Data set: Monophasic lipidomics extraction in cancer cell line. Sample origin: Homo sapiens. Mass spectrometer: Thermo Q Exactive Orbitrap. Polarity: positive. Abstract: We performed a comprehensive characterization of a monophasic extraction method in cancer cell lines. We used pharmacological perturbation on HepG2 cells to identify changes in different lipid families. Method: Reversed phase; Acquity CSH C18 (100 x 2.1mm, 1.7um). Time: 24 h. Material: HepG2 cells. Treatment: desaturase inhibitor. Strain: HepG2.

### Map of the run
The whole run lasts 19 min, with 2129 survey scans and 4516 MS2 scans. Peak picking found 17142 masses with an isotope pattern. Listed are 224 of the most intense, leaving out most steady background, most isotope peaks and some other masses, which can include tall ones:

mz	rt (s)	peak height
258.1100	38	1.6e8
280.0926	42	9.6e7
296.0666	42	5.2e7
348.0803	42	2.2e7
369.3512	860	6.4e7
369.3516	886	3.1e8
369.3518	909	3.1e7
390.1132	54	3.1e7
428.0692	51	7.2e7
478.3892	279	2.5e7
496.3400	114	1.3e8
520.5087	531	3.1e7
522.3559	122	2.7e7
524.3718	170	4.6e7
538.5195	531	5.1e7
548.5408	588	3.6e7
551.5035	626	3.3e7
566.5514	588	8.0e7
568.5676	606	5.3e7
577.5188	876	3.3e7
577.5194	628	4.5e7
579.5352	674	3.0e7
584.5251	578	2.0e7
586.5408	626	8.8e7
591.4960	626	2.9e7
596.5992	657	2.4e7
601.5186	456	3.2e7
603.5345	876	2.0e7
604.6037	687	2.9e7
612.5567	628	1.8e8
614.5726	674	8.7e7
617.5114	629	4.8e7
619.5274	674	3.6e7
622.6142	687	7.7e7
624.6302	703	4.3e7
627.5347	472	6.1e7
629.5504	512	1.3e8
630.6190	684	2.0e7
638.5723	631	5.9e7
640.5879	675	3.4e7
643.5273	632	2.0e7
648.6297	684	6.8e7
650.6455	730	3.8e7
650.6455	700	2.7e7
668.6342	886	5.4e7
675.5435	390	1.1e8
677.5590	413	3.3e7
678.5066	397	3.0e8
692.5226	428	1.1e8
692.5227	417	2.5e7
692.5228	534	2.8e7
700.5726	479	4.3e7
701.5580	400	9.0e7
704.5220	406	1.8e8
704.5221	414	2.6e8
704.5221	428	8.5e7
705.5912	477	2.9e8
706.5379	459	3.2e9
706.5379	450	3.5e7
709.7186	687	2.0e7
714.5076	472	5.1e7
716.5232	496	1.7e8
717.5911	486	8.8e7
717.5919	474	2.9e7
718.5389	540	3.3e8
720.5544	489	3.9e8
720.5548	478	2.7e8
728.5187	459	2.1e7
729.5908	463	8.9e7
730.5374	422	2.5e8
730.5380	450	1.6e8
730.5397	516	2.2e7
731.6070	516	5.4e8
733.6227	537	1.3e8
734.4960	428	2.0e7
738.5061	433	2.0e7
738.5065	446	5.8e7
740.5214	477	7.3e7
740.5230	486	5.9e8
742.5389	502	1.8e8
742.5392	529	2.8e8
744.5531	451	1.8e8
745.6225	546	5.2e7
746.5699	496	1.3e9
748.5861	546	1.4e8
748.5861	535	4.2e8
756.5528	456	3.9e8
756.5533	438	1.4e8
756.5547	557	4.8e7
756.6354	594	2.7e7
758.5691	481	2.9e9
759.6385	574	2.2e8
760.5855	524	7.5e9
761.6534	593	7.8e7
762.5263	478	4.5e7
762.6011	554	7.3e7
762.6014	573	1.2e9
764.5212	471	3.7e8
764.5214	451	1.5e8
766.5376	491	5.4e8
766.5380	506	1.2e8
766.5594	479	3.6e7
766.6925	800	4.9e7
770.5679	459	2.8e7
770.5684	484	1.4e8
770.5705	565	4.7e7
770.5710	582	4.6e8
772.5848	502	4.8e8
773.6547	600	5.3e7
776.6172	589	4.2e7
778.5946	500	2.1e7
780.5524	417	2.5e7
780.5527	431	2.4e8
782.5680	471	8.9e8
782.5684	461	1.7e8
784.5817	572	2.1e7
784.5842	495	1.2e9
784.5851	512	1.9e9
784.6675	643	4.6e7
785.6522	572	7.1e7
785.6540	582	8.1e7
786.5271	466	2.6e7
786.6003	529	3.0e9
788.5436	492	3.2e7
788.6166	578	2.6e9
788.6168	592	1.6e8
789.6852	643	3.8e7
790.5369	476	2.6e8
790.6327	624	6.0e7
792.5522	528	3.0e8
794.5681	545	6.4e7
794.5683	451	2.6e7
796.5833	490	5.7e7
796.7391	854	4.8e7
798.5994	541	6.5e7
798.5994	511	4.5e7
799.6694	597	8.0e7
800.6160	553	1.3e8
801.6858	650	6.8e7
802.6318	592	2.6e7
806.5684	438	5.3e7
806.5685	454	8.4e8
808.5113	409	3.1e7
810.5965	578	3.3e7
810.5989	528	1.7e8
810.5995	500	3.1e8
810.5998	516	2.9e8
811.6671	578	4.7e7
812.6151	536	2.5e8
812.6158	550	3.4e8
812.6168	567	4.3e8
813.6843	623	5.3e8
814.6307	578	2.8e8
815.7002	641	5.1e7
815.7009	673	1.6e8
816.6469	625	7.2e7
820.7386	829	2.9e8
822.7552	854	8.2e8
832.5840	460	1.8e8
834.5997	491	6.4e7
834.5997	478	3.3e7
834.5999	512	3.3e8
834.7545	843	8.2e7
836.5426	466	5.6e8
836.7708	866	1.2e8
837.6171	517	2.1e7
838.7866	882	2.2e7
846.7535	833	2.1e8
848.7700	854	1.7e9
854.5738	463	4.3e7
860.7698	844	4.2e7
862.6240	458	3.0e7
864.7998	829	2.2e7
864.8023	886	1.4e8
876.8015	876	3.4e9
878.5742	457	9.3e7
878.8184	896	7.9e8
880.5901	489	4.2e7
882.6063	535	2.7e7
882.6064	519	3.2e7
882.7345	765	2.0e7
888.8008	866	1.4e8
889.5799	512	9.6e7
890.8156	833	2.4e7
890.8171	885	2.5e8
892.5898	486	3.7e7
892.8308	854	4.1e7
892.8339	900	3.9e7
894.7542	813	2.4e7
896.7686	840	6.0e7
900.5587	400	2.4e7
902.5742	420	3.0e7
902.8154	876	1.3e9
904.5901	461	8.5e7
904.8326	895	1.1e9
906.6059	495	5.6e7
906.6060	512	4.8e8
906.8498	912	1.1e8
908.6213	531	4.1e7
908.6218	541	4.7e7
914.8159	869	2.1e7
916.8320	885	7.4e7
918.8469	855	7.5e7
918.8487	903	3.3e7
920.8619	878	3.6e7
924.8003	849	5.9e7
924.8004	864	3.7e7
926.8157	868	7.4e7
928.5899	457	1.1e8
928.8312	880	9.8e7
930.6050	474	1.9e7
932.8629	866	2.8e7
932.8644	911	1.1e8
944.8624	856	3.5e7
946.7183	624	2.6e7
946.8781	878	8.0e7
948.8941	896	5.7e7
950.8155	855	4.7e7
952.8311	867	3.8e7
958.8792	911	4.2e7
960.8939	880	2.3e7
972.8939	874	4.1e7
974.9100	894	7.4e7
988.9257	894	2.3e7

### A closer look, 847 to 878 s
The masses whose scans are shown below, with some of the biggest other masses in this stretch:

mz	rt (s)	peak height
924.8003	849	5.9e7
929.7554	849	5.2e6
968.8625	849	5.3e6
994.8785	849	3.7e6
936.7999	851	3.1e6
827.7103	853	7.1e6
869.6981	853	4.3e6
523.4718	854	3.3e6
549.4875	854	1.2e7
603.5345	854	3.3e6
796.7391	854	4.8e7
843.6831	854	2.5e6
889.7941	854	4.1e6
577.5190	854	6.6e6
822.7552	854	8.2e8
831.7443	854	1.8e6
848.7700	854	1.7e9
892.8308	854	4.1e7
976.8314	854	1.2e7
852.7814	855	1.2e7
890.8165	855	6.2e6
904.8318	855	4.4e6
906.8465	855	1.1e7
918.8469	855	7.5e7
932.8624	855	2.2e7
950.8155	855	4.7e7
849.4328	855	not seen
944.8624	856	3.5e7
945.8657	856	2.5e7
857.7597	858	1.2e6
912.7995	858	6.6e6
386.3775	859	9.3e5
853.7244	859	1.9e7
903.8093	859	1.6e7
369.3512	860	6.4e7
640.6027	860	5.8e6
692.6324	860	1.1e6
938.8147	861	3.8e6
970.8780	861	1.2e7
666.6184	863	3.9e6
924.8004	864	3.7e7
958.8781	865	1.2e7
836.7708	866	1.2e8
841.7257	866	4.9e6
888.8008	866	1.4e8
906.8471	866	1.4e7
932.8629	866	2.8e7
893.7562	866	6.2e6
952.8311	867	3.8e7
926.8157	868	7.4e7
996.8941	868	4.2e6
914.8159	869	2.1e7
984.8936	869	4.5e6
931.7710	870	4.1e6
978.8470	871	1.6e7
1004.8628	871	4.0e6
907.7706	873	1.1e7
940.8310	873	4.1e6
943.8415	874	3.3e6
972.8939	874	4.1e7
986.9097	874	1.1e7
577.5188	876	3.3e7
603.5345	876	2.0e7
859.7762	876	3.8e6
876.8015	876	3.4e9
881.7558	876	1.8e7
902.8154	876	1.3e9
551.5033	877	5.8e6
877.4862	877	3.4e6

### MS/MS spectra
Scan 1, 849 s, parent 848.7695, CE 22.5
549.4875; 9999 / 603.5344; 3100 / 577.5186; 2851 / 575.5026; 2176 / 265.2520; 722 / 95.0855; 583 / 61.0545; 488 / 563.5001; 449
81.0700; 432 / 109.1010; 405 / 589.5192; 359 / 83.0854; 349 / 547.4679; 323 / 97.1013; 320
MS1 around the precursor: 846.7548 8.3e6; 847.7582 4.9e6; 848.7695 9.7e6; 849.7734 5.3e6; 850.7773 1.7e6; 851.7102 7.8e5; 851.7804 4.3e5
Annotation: [M+NH4]+ of TG 50:2, C53H98O6 (rule-based lipid annotation).
Peak assignments:
81.0700 C6H9+
95.0855 C7H11+
109.1010 C8H13+
265.2520 C18H33O+
549.4875 C35H65O4+
563.5001 C36H67O4+
575.5026 C37H67O4+
577.5186 C37H69O4+
603.5344 C39H71O4+

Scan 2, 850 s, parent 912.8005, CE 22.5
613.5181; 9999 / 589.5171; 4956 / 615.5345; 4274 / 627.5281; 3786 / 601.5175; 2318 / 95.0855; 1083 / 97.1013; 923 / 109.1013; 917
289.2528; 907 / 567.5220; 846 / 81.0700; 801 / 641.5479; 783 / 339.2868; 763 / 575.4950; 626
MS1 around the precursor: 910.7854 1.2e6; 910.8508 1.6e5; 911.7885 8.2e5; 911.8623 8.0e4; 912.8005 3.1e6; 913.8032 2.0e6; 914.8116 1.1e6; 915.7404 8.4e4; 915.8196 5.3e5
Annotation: [M+NH4]+ of TG 55:5, C58H102O6 (rule-based lipid annotation). Sum composition; the individual chains are not resolved.
Peak assignments:
81.0700 C6H9+
95.0855 C7H11+
97.1013 C7H13+
109.1013 C8H13+
289.2528 C20H33O+
589.5171 C38H69O4+
601.5175 C39H69O4+
613.5181 C40H69O4+
615.5345 C40H71O4+
641.5479 C42H73O4+

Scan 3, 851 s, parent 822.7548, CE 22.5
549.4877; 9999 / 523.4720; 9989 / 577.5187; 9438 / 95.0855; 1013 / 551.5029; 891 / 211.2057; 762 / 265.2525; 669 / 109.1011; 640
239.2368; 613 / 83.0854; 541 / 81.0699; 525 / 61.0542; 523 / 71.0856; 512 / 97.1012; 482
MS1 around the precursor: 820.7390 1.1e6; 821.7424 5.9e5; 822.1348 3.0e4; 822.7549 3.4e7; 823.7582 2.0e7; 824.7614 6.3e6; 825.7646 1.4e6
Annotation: [M+NH4]+ of TG 48:1, C51H96O6 (rule-based lipid annotation).
Peak assignments:
71.0856 C5H11+
81.0699 C6H9+
83.0854 C6H11+
95.0855 C7H11+
97.1012 C7H13+
109.1011 C8H13+
211.2057 C14H27O+
239.2368 C16H31O+
265.2525 C18H33O+
523.4720 C33H63O4+
549.4877 C35H65O4+
551.5029 C35H67O4+
577.5187 C37H69O4+

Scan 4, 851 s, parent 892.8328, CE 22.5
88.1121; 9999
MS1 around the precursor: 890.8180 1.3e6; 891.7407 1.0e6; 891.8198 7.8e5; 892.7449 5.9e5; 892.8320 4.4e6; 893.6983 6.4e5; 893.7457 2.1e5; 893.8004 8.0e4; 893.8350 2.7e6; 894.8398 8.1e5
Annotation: Tentative composition C56H110NO6+. A better scan would help confirm this. Confidence 0.73.

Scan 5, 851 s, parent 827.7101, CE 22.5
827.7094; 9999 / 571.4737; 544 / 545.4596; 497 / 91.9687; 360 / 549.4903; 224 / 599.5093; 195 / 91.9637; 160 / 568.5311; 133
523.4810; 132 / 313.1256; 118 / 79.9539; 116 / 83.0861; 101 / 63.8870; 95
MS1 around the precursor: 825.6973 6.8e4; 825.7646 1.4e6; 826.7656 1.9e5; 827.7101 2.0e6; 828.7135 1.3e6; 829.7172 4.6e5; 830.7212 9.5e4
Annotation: Elutes with scan 3, and together they fit one molecule, C51H96O6, as [M+NH4]+ there and [M+Na]+ here. The ion is then C51H96NaO6+.

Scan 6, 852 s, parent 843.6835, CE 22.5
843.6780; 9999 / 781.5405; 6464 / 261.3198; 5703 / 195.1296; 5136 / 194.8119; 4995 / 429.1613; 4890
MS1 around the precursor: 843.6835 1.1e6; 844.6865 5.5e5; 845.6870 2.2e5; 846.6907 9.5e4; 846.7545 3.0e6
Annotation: Elutes with scan 3, and together they fit one molecule, C51H96O6, as [M+NH4]+ there and [M+K]+ here. That would make the ion C51H96KO6+.

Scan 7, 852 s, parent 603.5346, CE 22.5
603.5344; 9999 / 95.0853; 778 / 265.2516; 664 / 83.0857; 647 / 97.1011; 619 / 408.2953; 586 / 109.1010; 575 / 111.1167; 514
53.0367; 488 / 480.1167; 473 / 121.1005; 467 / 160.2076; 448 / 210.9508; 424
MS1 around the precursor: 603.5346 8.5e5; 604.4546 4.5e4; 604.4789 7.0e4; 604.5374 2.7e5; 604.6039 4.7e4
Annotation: Likely formula C39H72O5 ([M+H-H2O]+, ion C39H71O4+). Confidence 0.73.
Ranked candidates for C39H70O4 [M+H]+:
CCCCCCCCC=CCCCCCCCC(=O)OC1(OC(=O)CCCCCCCC=CCCCCCCCC)CC1, p=0.08
1-[(Z)-octadec-9-enoyl]oxyprop-1-enyl (Z)-octadec-9-enoate, CC=C(OC(=O)CCCCCCCC=CCCCCCCCC)OC(=O)CCCCCCCC=CCCCCCCCC, p=0.04
none of these, p=0.88
Peak assignments:
83.0857 C6H11+
95.0853 C7H11+
97.1011 C7H13+
109.1010 C8H13+
111.1167 C8H15+
121.1005 C9H13+
265.2516 C18H33O+
603.5344 C39H71O4+ precursor

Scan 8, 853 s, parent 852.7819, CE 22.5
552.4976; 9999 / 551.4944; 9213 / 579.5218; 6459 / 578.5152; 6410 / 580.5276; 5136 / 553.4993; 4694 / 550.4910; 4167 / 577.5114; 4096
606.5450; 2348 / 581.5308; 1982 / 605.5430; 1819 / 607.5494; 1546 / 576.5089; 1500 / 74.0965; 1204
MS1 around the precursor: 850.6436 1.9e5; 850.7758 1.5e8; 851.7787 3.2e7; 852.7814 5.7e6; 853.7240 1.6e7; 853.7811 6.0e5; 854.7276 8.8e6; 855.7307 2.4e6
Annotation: Fragments with one fitting formula: 74.0965 C4H12N+. Formula: undetermined. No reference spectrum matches.

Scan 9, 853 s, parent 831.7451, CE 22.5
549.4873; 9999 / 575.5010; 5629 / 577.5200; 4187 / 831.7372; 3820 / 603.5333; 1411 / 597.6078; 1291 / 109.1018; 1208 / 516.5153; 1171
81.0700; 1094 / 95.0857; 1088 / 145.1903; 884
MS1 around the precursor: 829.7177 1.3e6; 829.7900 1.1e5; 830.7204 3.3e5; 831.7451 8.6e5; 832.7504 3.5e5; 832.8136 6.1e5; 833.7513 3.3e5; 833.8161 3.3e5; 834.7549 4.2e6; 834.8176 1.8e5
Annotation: Comes out with scan 1, and together they fit one molecule, C53H98O6, as [M+NH4]+ there and [M+H]+ here. So this ion is probably C53H99O6+.
Peak assignments:
81.0700 C6H9+
95.0857 C7H11+
109.1018 C8H13+
549.4873 C35H65O4+
575.5010 C37H67O4+
577.5200 C37H69O4+
603.5333 C39H71O4+
831.7372 C53H99O6+ precursor

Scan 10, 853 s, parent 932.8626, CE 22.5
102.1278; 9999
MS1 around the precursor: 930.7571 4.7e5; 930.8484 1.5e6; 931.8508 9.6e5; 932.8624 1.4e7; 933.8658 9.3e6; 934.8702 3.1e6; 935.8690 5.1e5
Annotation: Tentative composition C59H114NO6+. A better scan would help confirm this. Confidence 0.79.

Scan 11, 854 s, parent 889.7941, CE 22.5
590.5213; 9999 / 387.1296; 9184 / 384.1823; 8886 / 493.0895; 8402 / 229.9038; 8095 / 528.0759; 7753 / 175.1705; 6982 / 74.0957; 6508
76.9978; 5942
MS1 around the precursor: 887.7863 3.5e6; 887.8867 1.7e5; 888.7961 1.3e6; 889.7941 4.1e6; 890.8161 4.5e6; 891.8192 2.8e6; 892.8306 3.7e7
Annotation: Tentative composition C55H105N2O6+. This ion alone may not settle the call.

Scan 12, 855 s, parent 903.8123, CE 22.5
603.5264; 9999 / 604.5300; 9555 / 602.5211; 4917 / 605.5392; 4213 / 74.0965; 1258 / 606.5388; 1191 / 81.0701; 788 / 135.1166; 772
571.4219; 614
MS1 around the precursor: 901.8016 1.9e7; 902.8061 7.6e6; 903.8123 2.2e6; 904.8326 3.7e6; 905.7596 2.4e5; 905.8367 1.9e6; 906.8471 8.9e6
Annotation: The ion is C56H107N2O6+. This ion alone may not settle the call. Confidence 0.94.
Peak assignments:
74.0965 C4H12N+
81.0701 C6H9+
135.1166 C10H15+
604.5300 C38H70NO4+
605.5392 C38H71NO4+•

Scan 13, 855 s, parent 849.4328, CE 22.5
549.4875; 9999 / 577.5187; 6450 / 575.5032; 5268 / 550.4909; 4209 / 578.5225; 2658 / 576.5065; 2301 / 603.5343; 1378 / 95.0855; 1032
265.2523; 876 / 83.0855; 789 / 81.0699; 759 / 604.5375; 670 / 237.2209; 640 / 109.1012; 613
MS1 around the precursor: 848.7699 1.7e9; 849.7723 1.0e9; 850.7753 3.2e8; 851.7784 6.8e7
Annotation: Fragments with one fitting formula: 109.1012 C8H13+, 95.0855 C7H11+, 83.0855 C6H11+, 81.0699 C6H9+. Formula: undetermined. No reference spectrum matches.

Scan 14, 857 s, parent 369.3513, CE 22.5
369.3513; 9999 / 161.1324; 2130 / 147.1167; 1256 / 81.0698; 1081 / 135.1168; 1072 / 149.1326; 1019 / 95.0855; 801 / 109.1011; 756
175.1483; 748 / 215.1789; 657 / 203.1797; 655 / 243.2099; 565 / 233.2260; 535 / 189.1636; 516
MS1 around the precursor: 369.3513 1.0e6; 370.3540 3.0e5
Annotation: The ion is C27H45+. Confidence 1.00. Class: Steroids and steroid derivatives.
Peak assignments:
81.0698 C6H9+
95.0855 C7H11+
109.1011 C8H13+
135.1168 C10H15+
147.1167 C11H15+
149.1326 C11H17+
161.1324 C12H17+
175.1483 C13H19+
189.1636 C14H21+
203.1797 C15H23+
215.1789 C16H23+
233.2260 C17H29+
243.2099 C18H27+
369.3513 C27H45+ precursor

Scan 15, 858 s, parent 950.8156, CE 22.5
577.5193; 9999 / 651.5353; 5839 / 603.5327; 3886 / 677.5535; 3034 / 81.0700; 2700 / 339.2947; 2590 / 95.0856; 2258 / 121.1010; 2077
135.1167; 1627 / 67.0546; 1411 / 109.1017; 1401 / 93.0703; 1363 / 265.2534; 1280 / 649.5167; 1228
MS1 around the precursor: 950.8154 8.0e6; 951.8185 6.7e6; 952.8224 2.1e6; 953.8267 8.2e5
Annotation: triacylglycerol; TG 58:7; C61H104O6; [M+NH4]+.
Peak assignments:
67.0546 C5H7+
81.0700 C6H9+
93.0703 C7H9+
95.0856 C7H11+
109.1017 C8H13+
121.1010 C9H13+
135.1167 C10H15+
265.2534 C18H33O+
577.5193 C37H69O4+
603.5327 C39H71O4+
649.5167 C43H69O4+
651.5353 C43H71O4+
677.5535 C45H73O4+

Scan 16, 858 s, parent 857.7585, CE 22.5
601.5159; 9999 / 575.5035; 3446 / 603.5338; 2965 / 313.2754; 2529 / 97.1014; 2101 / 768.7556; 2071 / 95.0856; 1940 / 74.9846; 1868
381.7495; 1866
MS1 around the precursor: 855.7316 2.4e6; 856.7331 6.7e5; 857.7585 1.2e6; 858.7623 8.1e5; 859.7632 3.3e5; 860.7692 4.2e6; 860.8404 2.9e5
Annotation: Tentative composition C55H101O6+.
Peak assignments:
95.0856 C7H11+
97.1014 C7H13+
313.2754 C19H37O3+
575.5035 C37H67O4+
601.5159 C39H69O4+
603.5338 C39H71O4+

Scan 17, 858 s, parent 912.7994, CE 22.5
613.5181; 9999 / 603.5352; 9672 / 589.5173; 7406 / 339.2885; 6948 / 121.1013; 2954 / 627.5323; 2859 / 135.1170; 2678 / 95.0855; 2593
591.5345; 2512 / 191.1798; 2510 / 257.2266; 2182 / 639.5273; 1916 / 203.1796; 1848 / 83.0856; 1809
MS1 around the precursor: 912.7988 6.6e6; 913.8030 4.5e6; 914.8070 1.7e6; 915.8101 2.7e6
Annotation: triacylglycerol; TG 55:5; C58H102O6; [M+NH4]+.
Peak assignments:
83.0856 C6H11+
95.0855 C7H11+
121.1013 C9H13+
135.1170 C10H15+
191.1798 C14H23+
203.1796 C15H23+
257.2266 C19H29+
339.2885 C21H39O3+
589.5173 C38H69O4+
591.5345 C38H71O4+
603.5352 C39H71O4+
613.5181 C40H69O4+
627.5323 C41H71O4+

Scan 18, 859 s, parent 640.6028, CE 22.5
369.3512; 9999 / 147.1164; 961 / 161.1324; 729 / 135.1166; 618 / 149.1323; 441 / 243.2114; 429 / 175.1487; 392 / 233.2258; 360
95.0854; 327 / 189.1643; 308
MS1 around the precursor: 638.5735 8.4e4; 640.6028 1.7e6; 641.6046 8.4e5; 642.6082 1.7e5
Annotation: CE 16:1, C43H74O2, [M+NH4]+; cholesteryl ester by its class-specific fragments.
Peak assignments:
135.1166 C10H15+
147.1164 C11H15+
149.1323 C11H17+
161.1324 C12H17+
243.2114 C18H27+
369.3512 C27H45+

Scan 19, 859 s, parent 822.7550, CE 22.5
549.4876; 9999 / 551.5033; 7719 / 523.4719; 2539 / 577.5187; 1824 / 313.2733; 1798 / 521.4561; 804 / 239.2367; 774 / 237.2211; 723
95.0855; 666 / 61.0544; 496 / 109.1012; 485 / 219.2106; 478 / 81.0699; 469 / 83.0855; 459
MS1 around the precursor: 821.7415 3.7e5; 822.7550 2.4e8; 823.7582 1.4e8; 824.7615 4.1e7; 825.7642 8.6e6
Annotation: [M+NH4]+ of TG 48:1, C51H96O6 (rule-based lipid annotation).
Peak assignments:
81.0699 C6H9+
83.0855 C6H11+
95.0855 C7H11+
109.1012 C8H13+
219.2106 C16H27+
237.2211 C16H29O+
239.2367 C16H31O+
313.2733 C19H37O3+
521.4561 C33H61O4+
523.4719 C33H63O4+
549.4876 C35H65O4+
551.5033 C35H67O4+
577.5187 C37H69O4+

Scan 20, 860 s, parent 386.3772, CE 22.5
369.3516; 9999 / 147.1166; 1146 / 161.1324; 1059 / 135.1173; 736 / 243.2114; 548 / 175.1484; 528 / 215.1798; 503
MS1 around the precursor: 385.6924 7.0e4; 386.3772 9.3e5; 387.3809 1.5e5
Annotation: The ion is C27H48N+. Confidence 1.00.
Peak assignments:
135.1173 C10H15+
147.1166 C11H15+
161.1324 C12H17+
175.1484 C13H19+
215.1798 C16H23+
243.2114 C18H27+
369.3516 C27H45+ (NH3 lost)

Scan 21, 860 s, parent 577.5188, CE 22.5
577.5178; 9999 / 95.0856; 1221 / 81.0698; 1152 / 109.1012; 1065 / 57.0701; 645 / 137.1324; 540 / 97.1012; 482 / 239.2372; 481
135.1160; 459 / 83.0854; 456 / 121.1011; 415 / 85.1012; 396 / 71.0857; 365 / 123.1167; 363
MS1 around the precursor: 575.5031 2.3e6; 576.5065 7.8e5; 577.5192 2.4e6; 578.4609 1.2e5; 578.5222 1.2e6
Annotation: The ion is C37H69O4+. Confidence 1.00.
Peak assignments:
57.0701 C4H9+
71.0857 C5H11+
81.0698 C6H9+
83.0854 C6H11+
85.1012 C6H13+
95.0856 C7H11+
97.1012 C7H13+
109.1012 C8H13+
121.1011 C9H13+
123.1167 C9H15+
135.1160 C10H15+
137.1324 C10H17+
239.2372 C16H31O+
577.5178 C37H69O4+ precursor

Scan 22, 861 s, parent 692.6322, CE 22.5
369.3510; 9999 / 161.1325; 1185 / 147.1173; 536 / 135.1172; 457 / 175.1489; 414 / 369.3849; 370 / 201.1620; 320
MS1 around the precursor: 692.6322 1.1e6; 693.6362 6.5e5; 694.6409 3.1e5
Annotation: cholesteryl ester; CE 20:3; C47H78O2; [M+NH4]+.
Peak assignments:
135.1172 C10H15+
147.1173 C11H15+
161.1325 C12H17+
175.1489 C13H19+
369.3510 C27H45+

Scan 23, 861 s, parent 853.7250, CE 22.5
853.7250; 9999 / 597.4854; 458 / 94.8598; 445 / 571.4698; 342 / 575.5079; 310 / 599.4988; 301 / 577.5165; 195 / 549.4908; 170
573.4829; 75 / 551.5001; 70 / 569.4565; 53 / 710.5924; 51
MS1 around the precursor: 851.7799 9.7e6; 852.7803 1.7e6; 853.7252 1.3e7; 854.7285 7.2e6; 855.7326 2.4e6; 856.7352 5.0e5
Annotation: Likely formula C53H98O6 ([M+Na]+, ion C53H98NaO6+). Confidence 0.95. Class: Glycerolipids.
Peak assignments:
549.4908 C35H65O4+
569.4565 C35H62NaO4+
573.4829 C35H66NaO4+
597.4854 C37H66NaO4+
599.4988 C37H68NaO4+
853.7250 C53H98NaO6+ precursor

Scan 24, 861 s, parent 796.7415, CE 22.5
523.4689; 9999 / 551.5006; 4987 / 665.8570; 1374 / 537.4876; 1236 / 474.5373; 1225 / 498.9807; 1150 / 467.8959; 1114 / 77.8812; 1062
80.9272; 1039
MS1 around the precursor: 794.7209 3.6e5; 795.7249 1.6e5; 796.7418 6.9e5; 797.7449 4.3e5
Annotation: Lipid: TG 46:0 (C49H94O6, [M+NH4]+).
Peak assignments:
523.4689 C33H63O4+
537.4876 C34H65O4+
551.5006 C35H67O4+

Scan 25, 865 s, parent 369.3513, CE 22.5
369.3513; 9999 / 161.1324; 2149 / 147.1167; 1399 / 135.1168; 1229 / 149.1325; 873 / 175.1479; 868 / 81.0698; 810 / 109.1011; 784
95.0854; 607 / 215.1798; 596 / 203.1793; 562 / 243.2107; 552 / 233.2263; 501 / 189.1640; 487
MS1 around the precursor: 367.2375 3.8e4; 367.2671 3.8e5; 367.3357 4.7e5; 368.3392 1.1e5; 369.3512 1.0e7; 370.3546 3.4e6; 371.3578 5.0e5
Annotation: The ion is C27H45+. Confidence 1.00. Class: Steroids and steroid derivatives. May be an in-source fragment.
Peak assignments:
81.0698 C6H9+
95.0854 C7H11+
109.1011 C8H13+
135.1168 C10H15+
147.1167 C11H15+
149.1325 C11H17+
161.1324 C12H17+
175.1479 C13H19+
189.1640 C14H21+
203.1793 C15H23+
215.1798 C16H23+
233.2263 C17H29+
243.2107 C18H27+
369.3513 C27H45+ precursor

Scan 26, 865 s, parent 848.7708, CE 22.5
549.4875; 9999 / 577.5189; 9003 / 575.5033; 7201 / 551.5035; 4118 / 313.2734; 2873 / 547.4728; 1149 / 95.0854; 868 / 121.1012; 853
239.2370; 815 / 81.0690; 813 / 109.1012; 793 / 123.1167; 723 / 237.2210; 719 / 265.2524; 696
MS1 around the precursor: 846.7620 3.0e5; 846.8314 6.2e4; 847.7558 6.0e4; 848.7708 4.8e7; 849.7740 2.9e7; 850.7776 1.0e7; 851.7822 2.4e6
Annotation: Lipid: TG 50:2 (C53H98O6, [M+NH4]+). Sum composition; the individual chains are not resolved.
Peak assignments:
81.0690 C6H9+
95.0854 C7H11+
109.1012 C8H13+
121.1012 C9H13+
123.1167 C9H15+
237.2210 C16H29O+
239.2370 C16H31O+
265.2524 C18H33O+
313.2734 C19H37O3+
547.4728 C35H63O4+
549.4875 C35H65O4+
551.5035 C35H67O4+
575.5033 C37H67O4+
577.5189 C37H69O4+

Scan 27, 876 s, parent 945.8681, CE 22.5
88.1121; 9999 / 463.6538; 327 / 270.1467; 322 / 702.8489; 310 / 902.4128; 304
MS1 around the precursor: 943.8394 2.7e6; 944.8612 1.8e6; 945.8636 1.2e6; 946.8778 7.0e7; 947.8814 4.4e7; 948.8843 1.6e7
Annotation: Tentative composition C60H114NO6+. What was isolated is the M+1 isotope of that ion. Confidence 0.81.

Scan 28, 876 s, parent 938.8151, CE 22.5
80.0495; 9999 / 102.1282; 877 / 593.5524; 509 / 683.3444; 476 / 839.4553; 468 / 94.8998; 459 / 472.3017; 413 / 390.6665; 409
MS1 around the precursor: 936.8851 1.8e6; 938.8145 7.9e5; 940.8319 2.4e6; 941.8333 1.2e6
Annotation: Tentative composition C60H108NO6+. Confidence 0.72.
Peak assignments:
593.5524 C38H73O4+

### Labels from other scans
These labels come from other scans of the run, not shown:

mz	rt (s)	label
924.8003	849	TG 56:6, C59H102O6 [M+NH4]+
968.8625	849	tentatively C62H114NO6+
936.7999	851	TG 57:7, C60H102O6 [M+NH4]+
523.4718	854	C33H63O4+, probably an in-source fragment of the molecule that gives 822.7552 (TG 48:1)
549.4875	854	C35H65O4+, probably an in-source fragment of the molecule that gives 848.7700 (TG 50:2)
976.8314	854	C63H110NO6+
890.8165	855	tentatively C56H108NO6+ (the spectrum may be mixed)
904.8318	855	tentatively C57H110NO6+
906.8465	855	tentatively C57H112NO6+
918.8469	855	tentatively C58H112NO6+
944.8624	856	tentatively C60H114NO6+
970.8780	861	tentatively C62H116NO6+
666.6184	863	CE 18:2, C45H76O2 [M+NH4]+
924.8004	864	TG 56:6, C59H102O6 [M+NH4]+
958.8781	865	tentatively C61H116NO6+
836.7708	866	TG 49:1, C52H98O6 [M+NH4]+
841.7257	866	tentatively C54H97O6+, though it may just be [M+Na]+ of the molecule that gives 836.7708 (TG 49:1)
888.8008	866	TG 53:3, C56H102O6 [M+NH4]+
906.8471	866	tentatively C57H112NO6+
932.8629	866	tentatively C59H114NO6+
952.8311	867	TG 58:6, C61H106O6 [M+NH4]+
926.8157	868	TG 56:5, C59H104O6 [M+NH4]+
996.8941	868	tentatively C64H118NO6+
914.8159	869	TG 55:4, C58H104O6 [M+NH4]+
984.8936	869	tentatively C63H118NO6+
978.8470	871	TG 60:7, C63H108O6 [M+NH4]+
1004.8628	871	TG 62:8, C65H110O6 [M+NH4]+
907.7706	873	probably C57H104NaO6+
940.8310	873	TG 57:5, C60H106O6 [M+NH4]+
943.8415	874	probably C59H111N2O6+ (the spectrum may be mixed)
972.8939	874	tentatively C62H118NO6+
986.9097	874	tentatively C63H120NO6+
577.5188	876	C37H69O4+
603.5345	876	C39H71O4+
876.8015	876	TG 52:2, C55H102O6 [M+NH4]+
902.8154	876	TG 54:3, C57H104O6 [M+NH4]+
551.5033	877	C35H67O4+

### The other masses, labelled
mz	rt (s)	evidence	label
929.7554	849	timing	probably [M+Na]+ of the molecule that gives 924.8003 (TG 56:6)
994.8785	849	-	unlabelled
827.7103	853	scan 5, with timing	probably [M+Na]+ of the molecule that gives 822.7552 (TG 48:1)
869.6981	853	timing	probably [M+K]+ of the molecule that gives 848.7700 (TG 50:2)
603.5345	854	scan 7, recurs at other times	probably C39H72O5 [M+H-H2O]+ (perhaps background, or a peak's tail)
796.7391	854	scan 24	TG 46:0, C49H94O6 [M+NH4]+
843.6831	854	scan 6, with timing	probably [M+K]+ of the molecule that gives 822.7552 (TG 48:1)
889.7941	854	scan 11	tentatively C55H105N2O6+
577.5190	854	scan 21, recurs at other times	C37H69O4+ (perhaps background, or a peak's tail)
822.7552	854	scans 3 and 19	TG 48:1, C51H96O6 [M+NH4]+
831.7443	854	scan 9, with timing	probably [M+H]+ of the molecule that gives 848.7700 (TG 50:2)
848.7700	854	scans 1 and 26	TG 50:2, C53H98O6 [M+NH4]+
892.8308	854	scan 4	tentatively C56H110NO6+
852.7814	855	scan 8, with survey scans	probably an isotope peak of 848.7700
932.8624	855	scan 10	tentatively C59H114NO6+
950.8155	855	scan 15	TG 58:7, C61H104O6 [M+NH4]+
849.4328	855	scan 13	unlabelled
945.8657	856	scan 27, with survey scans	probably an isotope peak of 944.8624
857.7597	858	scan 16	tentatively C55H101O6+
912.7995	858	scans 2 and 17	TG 55:5, C58H102O6 [M+NH4]+
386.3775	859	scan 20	C27H48N+
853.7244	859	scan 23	probably C53H98O6 [M+Na]+
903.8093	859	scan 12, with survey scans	probably an isotope peak of 900.7998, and not the ion that its scan alone suggests
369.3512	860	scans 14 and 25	C27H45+
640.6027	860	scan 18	CE 16:1, C43H74O2 [M+NH4]+
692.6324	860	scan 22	CE 20:3, C47H78O2 [M+NH4]+
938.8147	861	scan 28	tentatively C60H108NO6+
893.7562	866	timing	probably [M+Na]+ of the molecule that gives 888.8008 (TG 53:3)
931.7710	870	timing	probably [M+Na]+ of the molecule that gives 926.8157 (TG 56:5)
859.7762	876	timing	probably [M+H]+ of the molecule that gives 876.8015 (TG 52:2)
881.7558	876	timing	probably [M+Na]+ of the molecule that gives 876.8015 (TG 52:2)
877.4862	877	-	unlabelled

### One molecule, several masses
- At 849 s, 2 masses probably come from one molecule, TG 56:6 (C59H102O6): 924.8003 [M+NH4]+ and 929.7554 [M+Na]+.
- At 854 s, 4 masses probably come from one molecule, TG 50:2 (C53H98O6): 848.7700 [M+NH4]+, 831.7443 [M+H]+, 869.6981 [M+K]+ and 549.4875 fragment.
- At 854 s, 4 masses probably come from one molecule, TG 48:1 (C51H96O6): 822.7552 [M+NH4]+, 827.7103 [M+Na]+, 843.6831 [M+K]+ and 523.4718 fragment.
- At 866 s, 2 masses probably come from one molecule, TG 53:3 (C56H102O6): 888.8008 [M+NH4]+ and 893.7562 [M+Na]+.
- At 868 s, 2 masses probably come from one molecule, TG 56:5 (C59H104O6): 926.8157 [M+NH4]+ and 931.7710 [M+Na]+.
- At 876 s, 3 masses probably come from one molecule, TG 52:2 (C55H102O6): 876.8015 [M+NH4]+, 859.7762 [M+H]+ and 881.7558 [M+Na]+.